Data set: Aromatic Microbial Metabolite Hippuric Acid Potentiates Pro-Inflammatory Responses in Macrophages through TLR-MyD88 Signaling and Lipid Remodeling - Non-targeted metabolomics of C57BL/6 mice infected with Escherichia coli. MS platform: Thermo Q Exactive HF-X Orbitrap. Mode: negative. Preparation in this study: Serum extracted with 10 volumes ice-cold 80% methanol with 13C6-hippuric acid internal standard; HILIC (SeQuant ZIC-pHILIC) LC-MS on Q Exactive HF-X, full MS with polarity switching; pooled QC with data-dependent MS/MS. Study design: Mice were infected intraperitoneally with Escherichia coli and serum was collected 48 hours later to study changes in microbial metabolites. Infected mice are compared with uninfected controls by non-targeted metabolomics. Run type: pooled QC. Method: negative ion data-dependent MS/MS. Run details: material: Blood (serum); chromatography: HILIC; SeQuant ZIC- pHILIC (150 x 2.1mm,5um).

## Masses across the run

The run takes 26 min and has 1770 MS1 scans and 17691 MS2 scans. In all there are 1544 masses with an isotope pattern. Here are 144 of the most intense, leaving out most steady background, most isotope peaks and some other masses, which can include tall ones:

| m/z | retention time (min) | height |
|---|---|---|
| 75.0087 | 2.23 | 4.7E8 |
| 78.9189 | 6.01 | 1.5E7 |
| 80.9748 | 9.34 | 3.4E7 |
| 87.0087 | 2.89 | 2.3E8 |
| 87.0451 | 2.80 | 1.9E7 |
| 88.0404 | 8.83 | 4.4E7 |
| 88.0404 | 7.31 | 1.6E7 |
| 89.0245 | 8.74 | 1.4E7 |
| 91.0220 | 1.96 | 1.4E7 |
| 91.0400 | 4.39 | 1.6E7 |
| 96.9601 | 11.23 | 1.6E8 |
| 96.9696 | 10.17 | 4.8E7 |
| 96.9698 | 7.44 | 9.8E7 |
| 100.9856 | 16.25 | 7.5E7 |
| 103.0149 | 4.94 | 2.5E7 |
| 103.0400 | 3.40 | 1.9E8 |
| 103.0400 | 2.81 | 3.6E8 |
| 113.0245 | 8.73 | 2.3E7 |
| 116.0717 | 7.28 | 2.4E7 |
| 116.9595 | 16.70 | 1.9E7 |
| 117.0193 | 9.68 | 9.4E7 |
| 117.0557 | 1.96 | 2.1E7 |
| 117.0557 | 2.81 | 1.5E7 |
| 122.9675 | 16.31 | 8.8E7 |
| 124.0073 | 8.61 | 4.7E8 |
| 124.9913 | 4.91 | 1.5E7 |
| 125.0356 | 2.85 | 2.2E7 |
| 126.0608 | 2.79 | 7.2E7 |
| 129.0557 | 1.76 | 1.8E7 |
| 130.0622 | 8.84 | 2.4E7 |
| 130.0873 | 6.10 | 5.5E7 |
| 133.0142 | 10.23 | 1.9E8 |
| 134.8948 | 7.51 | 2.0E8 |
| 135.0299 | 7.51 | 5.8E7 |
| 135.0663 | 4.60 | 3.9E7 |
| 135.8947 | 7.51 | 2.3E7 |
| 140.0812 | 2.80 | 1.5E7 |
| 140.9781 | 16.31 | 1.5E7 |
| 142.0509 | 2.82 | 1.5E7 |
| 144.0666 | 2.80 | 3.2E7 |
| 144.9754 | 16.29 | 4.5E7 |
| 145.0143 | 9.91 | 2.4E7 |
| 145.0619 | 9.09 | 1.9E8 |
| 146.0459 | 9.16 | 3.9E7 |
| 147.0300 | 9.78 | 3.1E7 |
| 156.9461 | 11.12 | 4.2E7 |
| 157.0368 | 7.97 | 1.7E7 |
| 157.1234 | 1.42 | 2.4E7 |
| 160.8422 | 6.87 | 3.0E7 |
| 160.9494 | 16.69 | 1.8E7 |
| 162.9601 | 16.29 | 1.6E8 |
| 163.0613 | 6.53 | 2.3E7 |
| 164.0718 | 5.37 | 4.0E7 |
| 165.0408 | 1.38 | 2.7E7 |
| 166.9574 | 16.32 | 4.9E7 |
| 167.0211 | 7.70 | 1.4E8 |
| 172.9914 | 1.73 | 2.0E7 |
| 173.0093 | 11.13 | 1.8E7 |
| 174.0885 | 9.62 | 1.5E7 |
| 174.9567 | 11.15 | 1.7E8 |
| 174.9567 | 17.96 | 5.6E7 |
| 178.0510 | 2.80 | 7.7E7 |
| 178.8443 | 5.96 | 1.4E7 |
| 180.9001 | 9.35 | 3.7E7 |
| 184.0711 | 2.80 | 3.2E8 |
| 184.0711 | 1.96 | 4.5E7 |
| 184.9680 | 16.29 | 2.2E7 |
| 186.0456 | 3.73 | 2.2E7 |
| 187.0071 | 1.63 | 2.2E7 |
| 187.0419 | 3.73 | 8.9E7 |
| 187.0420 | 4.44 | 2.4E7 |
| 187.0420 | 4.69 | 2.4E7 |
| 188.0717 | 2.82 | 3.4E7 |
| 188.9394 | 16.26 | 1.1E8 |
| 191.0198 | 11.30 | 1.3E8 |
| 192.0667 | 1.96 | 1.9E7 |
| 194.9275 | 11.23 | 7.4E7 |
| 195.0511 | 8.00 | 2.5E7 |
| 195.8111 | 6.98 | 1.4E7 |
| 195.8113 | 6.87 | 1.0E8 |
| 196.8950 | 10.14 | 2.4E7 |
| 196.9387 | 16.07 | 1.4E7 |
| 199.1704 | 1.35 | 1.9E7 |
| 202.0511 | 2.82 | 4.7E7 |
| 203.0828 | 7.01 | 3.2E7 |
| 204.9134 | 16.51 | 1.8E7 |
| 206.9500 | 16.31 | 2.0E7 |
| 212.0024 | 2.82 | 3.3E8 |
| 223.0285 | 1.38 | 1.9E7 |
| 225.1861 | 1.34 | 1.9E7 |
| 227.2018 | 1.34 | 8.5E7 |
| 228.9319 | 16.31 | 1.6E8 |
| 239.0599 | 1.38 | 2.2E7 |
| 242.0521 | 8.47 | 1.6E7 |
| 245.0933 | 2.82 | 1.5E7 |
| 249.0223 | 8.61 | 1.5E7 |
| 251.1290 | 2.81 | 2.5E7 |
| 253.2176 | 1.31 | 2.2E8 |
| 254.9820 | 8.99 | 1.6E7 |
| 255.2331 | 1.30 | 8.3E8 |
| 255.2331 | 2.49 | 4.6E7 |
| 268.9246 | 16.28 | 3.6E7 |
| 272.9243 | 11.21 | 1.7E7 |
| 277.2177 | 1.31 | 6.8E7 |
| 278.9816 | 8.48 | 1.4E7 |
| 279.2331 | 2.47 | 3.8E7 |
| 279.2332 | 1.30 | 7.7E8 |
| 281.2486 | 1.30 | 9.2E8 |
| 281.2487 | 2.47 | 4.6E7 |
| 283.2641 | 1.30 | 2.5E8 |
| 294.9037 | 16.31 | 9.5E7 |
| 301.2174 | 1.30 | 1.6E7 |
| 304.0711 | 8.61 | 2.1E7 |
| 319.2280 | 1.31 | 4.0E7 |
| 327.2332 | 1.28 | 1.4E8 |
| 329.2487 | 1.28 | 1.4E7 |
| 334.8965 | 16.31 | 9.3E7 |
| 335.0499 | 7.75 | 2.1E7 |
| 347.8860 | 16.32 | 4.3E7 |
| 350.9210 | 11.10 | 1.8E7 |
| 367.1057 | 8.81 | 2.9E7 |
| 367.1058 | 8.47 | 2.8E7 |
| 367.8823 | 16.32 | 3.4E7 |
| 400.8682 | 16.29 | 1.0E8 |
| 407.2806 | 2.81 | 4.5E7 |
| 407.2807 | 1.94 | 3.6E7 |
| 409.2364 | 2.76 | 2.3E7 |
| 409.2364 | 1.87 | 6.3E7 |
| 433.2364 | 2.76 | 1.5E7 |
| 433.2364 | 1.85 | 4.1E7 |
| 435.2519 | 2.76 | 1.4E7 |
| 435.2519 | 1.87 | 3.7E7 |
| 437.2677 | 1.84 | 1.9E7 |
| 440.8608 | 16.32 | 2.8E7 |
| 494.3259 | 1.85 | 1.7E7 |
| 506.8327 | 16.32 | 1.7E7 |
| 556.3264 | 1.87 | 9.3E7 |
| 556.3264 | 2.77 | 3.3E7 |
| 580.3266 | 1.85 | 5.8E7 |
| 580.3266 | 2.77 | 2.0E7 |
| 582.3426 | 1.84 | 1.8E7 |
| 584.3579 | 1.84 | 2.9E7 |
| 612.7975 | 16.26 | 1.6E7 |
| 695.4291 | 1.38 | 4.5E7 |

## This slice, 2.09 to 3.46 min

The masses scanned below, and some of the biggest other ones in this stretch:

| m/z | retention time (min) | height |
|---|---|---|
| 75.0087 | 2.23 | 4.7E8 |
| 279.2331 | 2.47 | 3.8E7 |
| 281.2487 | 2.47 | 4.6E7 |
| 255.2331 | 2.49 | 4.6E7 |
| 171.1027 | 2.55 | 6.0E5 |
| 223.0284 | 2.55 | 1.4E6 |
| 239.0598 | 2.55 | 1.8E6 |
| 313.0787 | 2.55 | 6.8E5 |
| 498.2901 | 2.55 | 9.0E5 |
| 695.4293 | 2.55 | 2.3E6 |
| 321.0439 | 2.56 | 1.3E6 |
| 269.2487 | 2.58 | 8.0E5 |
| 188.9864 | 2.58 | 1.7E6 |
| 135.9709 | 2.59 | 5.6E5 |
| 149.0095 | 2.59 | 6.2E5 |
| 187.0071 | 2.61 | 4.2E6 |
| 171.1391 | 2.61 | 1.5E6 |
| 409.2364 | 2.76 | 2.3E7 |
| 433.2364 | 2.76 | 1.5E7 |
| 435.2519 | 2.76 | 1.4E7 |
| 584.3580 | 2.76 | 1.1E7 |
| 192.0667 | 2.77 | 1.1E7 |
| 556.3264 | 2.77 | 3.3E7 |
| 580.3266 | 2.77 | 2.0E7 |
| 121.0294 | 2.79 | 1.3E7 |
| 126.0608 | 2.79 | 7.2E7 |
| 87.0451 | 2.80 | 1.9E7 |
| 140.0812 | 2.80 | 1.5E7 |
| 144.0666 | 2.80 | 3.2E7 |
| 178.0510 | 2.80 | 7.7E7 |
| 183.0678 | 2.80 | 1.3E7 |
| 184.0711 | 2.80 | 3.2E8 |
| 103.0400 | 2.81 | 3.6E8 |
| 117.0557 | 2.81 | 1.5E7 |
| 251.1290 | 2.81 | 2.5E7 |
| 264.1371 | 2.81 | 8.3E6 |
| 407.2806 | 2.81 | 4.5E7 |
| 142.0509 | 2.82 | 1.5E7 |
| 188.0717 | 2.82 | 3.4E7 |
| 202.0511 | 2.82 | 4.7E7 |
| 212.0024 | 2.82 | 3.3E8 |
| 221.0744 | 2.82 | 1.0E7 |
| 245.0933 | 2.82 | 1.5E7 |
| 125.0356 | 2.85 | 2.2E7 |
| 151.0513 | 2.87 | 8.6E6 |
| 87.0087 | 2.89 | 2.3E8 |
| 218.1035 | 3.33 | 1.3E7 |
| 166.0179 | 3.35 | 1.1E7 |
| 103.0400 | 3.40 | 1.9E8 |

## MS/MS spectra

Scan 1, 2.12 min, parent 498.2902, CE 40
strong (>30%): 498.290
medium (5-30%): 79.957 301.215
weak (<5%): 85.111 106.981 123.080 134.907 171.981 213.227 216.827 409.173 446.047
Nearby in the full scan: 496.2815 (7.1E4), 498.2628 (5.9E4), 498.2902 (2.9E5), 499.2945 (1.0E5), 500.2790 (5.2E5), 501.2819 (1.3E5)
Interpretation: [M-H]- of C26H45NO6S; best candidate, uncertain: Taurodeoxycholic acid, CC(CCC(=O)NCCS(=O)(=O)O)C1CCC2C3CCC4CC(O)CCC4(C)C3CC(O)C12C.

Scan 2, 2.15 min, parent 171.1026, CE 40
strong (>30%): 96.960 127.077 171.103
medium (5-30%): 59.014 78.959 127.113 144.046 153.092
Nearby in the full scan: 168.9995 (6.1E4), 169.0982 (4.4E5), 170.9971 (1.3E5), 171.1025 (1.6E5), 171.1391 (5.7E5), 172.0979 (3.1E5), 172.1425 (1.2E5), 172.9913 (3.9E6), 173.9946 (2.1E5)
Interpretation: Tentative composition C9H15O3-. Possibly formed in the source. The spectrum may be mixed.

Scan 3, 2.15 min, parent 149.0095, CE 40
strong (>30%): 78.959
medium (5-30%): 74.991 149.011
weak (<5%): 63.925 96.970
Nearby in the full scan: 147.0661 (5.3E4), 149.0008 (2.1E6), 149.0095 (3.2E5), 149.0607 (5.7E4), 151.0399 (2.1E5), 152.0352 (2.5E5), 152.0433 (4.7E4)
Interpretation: Likely inorganic or metal-containing ion. The spectrum may be mixed.

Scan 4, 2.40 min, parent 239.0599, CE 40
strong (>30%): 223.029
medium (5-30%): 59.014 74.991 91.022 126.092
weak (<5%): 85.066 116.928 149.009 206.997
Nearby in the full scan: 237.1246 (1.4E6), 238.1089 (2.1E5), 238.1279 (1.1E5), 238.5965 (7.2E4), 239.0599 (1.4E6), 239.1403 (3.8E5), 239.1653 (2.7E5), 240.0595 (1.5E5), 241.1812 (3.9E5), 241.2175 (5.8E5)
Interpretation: Candidate ion formulas, none certain: C8H15O6S-, score 0.78. The first would be C8H16O6S as [M-H]-. If C8H15O6S-: assigned product ions: 223.029 C7H11O6S-, 91.022 C3H7OS-, 74.991 C2H3OS-, 59.014 C2H3O2-.

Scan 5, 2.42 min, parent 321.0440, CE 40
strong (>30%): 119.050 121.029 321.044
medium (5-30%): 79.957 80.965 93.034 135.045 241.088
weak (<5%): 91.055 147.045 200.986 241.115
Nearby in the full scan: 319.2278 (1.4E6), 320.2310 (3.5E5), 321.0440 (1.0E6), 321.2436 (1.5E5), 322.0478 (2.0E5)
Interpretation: [M-H]- of C15H14O6S; a weak lead is O=S(=O)(O)Oc1ccc(C2COc3cc(O)ccc3C2)cc1 or something close to it.
Peak formulas, by exact mass: 321.044 = C15H13O6S- (precursor) | 241.088 = C15H13O3- | 147.045 = C9H7O2- | 135.045 = C8H7O2- | 121.029 = C7H5O2- | 119.050 = C8H7O- | 93.034 = C6H5O- | 80.965 = HO3S-
Structure candidates for C15H14O6S [M-H]-, most likely first: O=S(=O)(O)Oc1ccc(C2COc3cc(O)ccc3C2)cc1: 0.29 | O=S(=O)(O)Oc1ccc(C2CCc3ccc(O)cc3O2)cc1 (in silico): 0.03 | other: 0.68

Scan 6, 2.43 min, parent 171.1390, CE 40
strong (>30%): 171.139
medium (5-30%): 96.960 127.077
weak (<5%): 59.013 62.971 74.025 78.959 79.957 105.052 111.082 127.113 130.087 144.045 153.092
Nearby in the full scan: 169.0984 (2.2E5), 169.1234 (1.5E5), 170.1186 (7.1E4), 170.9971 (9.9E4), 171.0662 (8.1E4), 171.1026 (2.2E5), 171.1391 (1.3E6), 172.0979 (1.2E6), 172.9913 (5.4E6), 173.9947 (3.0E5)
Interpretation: Tentative composition C10H19O2-. This spectrum alone may not be enough to confirm it.

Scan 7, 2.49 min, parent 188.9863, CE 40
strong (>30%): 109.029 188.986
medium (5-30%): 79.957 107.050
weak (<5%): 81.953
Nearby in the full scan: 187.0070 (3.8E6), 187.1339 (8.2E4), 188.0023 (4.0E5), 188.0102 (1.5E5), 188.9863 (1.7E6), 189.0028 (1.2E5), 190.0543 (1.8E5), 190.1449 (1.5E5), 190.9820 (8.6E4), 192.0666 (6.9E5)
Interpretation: C6H5O5S-; most likely C6H6O5S as [M-H]-. No structure assigned.
Peak formulas, by exact mass: 188.986 = C6H5O5S- (precursor) | 109.029 = C6H5O2-
Structure candidates for C6H6O5S [M-H]-, most likely first: Pyrocatechol sulfate, O=S(=O)(O)Oc1ccccc1O: 0.33 | Quinol sulfate, O=S(=O)(O)Oc1ccc(O)cc1: 0.05 | other: 0.62

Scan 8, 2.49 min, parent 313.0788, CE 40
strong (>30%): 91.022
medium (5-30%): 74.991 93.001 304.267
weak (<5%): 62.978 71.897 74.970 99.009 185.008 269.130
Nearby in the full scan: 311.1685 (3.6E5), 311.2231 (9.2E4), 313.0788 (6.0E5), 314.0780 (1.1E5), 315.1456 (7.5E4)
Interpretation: Candidate ion formulas, none certain: C11H21O6S2-, score 0.43.

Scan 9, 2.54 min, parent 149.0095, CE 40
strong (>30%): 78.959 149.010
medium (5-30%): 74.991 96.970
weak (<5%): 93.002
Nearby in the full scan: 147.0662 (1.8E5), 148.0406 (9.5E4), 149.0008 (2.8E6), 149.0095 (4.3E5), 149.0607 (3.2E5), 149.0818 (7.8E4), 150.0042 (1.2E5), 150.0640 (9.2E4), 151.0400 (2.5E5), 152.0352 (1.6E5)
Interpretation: Likely inorganic or metal-containing ion. The spectrum may be mixed.

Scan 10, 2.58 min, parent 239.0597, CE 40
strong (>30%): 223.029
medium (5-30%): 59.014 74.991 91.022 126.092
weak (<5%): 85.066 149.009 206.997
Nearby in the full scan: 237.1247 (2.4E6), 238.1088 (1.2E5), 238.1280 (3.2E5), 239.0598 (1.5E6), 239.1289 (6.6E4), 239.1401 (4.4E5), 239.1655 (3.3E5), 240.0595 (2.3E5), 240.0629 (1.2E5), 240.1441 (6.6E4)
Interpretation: Candidate ion formulas, none certain: C8H15O6S-, score 0.89. The first would be C8H16O6S as [M-H]-. If C8H15O6S-: fragments: 223.029 C7H11O6S-, 149.009 C4H5O6-, 91.022 C3H7OS-, 74.991 C2H3OS-, 59.014 C2H3O2-.

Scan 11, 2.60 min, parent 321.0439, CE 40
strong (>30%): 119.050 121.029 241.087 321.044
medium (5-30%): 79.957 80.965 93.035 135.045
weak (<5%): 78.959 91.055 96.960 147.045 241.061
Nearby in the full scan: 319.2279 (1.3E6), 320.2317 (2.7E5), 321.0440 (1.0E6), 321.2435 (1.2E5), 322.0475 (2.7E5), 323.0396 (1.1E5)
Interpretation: [M-H]- of C15H14O6S; a weak lead is O=S(=O)(O)Oc1ccc(C2COc3cc(O)ccc3C2)cc1 or something close to it.
Peak formulas, by exact mass: 321.044 = C15H13O6S- (precursor) | 241.087 = C15H13O3- | 147.045 = C9H7O2- | 135.045 = C8H7O2- | 121.029 = C7H5O2- | 119.050 = C8H7O- | 93.035 = C6H5O- | 80.965 = HO3S-
Structure candidates for C15H14O6S [M-H]-, most likely first: O=S(=O)(O)Oc1ccc(C2COc3cc(O)ccc3C2)cc1: 0.29 | O=S(=O)(O)Oc1ccc(C2CCc3ccc(O)cc3O2)cc1 (in silico): 0.03 | other: 0.68

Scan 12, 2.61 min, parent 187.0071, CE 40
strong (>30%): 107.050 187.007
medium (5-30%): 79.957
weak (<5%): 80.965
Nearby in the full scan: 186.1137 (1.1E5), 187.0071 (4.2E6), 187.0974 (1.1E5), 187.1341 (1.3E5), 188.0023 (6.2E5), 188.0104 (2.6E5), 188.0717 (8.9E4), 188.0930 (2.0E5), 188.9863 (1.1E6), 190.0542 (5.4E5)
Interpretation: Likely p-Cresol sulfate, Cc1ccc(OS(=O)(=O)O)cc1 (C7H8O4S, [M-H]-). Likely class: Organic sulfuric acids and derivatives.
Peak formulas, by exact mass: 187.007 = C7H7O4S- (precursor) | 107.050 = C7H7O- (piece *Oc1ccc(C)cc1) | 80.965 = HO3S-
Structure candidates for C7H8O4S [M-H]-, most likely first: p-Cresol sulfate, Cc1ccc(OS(=O)(=O)O)cc1: 0.74 | o-cresol sulfate, Cc1ccccc1OS(=O)(=O)O: 0.05 | other: 0.21

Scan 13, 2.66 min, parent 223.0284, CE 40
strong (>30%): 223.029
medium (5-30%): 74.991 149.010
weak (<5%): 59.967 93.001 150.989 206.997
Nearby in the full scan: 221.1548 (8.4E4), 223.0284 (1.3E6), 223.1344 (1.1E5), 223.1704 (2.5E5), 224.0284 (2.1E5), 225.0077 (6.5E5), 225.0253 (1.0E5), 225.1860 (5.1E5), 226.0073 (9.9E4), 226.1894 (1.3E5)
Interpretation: C7H11O6S-; most likely C6H10O4S as [M+HCOO]-. No structure assigned. Another ion of the same compound would help confirm this.
Peak formulas, by exact mass: 223.029 = C7H11O6S- (precursor) | 206.997 = C6H7O6S- | 149.010 = C4H5O6- | 93.001 = C2H5O2S- | 74.991 = C2H3OS-

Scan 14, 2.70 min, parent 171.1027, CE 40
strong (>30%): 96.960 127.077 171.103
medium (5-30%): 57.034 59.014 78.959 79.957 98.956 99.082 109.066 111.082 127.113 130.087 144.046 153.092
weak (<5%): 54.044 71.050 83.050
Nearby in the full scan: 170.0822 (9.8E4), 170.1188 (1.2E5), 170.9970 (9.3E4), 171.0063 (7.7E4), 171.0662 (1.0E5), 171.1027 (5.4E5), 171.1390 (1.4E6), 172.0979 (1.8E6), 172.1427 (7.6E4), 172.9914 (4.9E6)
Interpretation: The ion is C9H15O3-. Possibly formed in the source. The spectrum may be mixed.
Peak formulas, by exact mass: 171.103 = C9H15O3- (precursor) | 153.092 = C9H13O2- | 127.113 = C8H15O- | 127.077 = C7H11O2- | 111.082 = C7H11O- | 109.066 = C7H9O- | 99.082 = C6H11O- | 83.050 = C5H7O- | 71.050 = C4H7O- | 59.014 = C2H3O2- | 57.034 = C3H5O-

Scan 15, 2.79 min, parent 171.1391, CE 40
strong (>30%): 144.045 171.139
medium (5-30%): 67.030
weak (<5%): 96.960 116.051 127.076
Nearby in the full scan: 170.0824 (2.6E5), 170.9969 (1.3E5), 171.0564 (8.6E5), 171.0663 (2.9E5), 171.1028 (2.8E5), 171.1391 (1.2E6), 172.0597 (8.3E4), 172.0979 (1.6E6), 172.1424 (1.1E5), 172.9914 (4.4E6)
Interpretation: Tentative composition C10H19O2-. Some main peaks are unassigned, so the spectrum may be mixed. The spectrum may be mixed.

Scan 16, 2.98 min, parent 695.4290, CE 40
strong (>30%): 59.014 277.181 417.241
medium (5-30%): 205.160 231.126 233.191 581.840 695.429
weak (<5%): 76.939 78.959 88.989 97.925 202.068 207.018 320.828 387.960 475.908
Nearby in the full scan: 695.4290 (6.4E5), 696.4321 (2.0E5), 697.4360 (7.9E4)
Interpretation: Putatively Antioxidant 697 (C40H60N2O8, [M-H]-): CC(C)(C)c1cc(CCC(=O)OCCNC(=O)C(=O)NCCOC(=O)CCc2cc(C(C)(C)C)c(O)c(C(C)(C)C)c2)cc(C(C)(C)C)c1O.
Peak formulas, by exact mass: 695.429 = C40H59N2O8- (precursor) | 417.241 = C23H33N2O5- | 277.181 = C17H25O3- (piece *OC(=O)CCc1cc(C(C)(C)C)c(O)c(C(C)(C)C)c1) | 233.191 = C16H25O- (piece *CCc1cc(C(C)(C)C)c(O)c(C(C)(C)C)c1) | 205.160 = C14H21O- (piece *c1cc(C(C)(C)C)c(O)c(C(C)(C)C)c1) | 59.014 = C2H3O2- acetate or sugar cross-ring ion

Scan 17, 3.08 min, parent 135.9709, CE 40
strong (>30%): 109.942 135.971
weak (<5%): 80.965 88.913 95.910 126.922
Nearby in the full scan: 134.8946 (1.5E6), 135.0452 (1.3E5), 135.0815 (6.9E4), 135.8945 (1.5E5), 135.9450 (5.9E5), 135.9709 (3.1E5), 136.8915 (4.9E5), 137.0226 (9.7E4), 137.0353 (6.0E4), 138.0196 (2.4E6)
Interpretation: Likely inorganic or metal-containing ion. The spectrum may be mixed.

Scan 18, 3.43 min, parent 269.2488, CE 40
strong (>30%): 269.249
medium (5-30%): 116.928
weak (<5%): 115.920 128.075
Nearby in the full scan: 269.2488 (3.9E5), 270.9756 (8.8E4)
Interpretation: Tentative composition C17H33O2-.

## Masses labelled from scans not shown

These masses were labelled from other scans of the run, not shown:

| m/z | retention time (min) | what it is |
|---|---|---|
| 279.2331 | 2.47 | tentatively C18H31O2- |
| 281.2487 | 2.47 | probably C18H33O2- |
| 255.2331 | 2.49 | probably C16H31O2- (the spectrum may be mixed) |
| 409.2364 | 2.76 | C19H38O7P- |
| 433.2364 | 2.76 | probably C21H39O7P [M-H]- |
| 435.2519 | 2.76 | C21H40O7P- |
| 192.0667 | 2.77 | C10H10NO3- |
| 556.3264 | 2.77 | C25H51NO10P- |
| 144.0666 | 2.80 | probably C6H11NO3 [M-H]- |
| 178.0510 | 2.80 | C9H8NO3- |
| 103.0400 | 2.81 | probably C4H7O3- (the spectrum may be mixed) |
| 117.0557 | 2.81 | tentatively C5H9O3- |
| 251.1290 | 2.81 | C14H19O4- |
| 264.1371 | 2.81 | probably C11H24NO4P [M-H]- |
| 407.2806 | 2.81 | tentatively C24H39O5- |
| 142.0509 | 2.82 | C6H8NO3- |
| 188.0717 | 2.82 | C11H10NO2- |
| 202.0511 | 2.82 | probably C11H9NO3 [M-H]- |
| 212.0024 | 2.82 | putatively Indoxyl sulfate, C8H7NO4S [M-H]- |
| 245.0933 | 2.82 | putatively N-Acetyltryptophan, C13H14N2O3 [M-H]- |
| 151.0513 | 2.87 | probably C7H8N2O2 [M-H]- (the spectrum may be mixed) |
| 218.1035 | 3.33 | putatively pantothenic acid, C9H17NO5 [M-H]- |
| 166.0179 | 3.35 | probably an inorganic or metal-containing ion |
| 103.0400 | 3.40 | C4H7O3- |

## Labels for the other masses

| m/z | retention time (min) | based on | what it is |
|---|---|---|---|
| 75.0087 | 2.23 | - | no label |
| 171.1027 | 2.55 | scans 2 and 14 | tentatively C9H15O3- (the spectrum may be mixed) |
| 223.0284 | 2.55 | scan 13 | probably C6H10O4S [M+HCOO]- |
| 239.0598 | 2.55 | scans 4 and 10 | no label |
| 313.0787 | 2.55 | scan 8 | no label |
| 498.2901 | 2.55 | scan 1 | tentatively Taurodeoxycholic acid, C26H45NO6S [M-H]- |
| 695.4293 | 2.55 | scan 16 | putatively Antioxidant 697, C40H60N2O8 [M-H]-, usually a lab contaminant |
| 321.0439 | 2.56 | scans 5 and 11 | tentatively O=S(=O)(O)Oc1ccc(C2COc3cc(O)ccc3C2)cc1 or an isomer, C15H14O6S [M-H]- |
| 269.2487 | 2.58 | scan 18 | tentatively C17H33O2- |
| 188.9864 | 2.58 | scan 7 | probably C6H6O5S [M-H]- |
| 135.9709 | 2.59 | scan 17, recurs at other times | probably an inorganic or metal-containing ion (perhaps background, or a peak's tail) |
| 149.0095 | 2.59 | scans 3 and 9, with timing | probably an in-source fragment of the molecule that gives 223.0284 (C6H10O4S) |
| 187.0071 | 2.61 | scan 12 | likely p-Cresol sulfate, C7H8O4S [M-H]- |
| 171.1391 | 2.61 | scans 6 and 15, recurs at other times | tentatively C10H19O2- (perhaps background, or a peak's tail) |
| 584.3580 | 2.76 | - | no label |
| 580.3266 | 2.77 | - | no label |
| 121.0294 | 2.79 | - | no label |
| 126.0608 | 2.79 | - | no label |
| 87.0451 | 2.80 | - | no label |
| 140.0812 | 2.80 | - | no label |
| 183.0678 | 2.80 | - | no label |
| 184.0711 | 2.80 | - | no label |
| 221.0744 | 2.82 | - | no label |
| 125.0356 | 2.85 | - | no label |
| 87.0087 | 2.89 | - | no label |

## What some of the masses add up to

- At 2.55 min, 2 masses probably come from one molecule, C6H10O4S: 223.0284 [M+HCOO]- and 149.0095 fragment.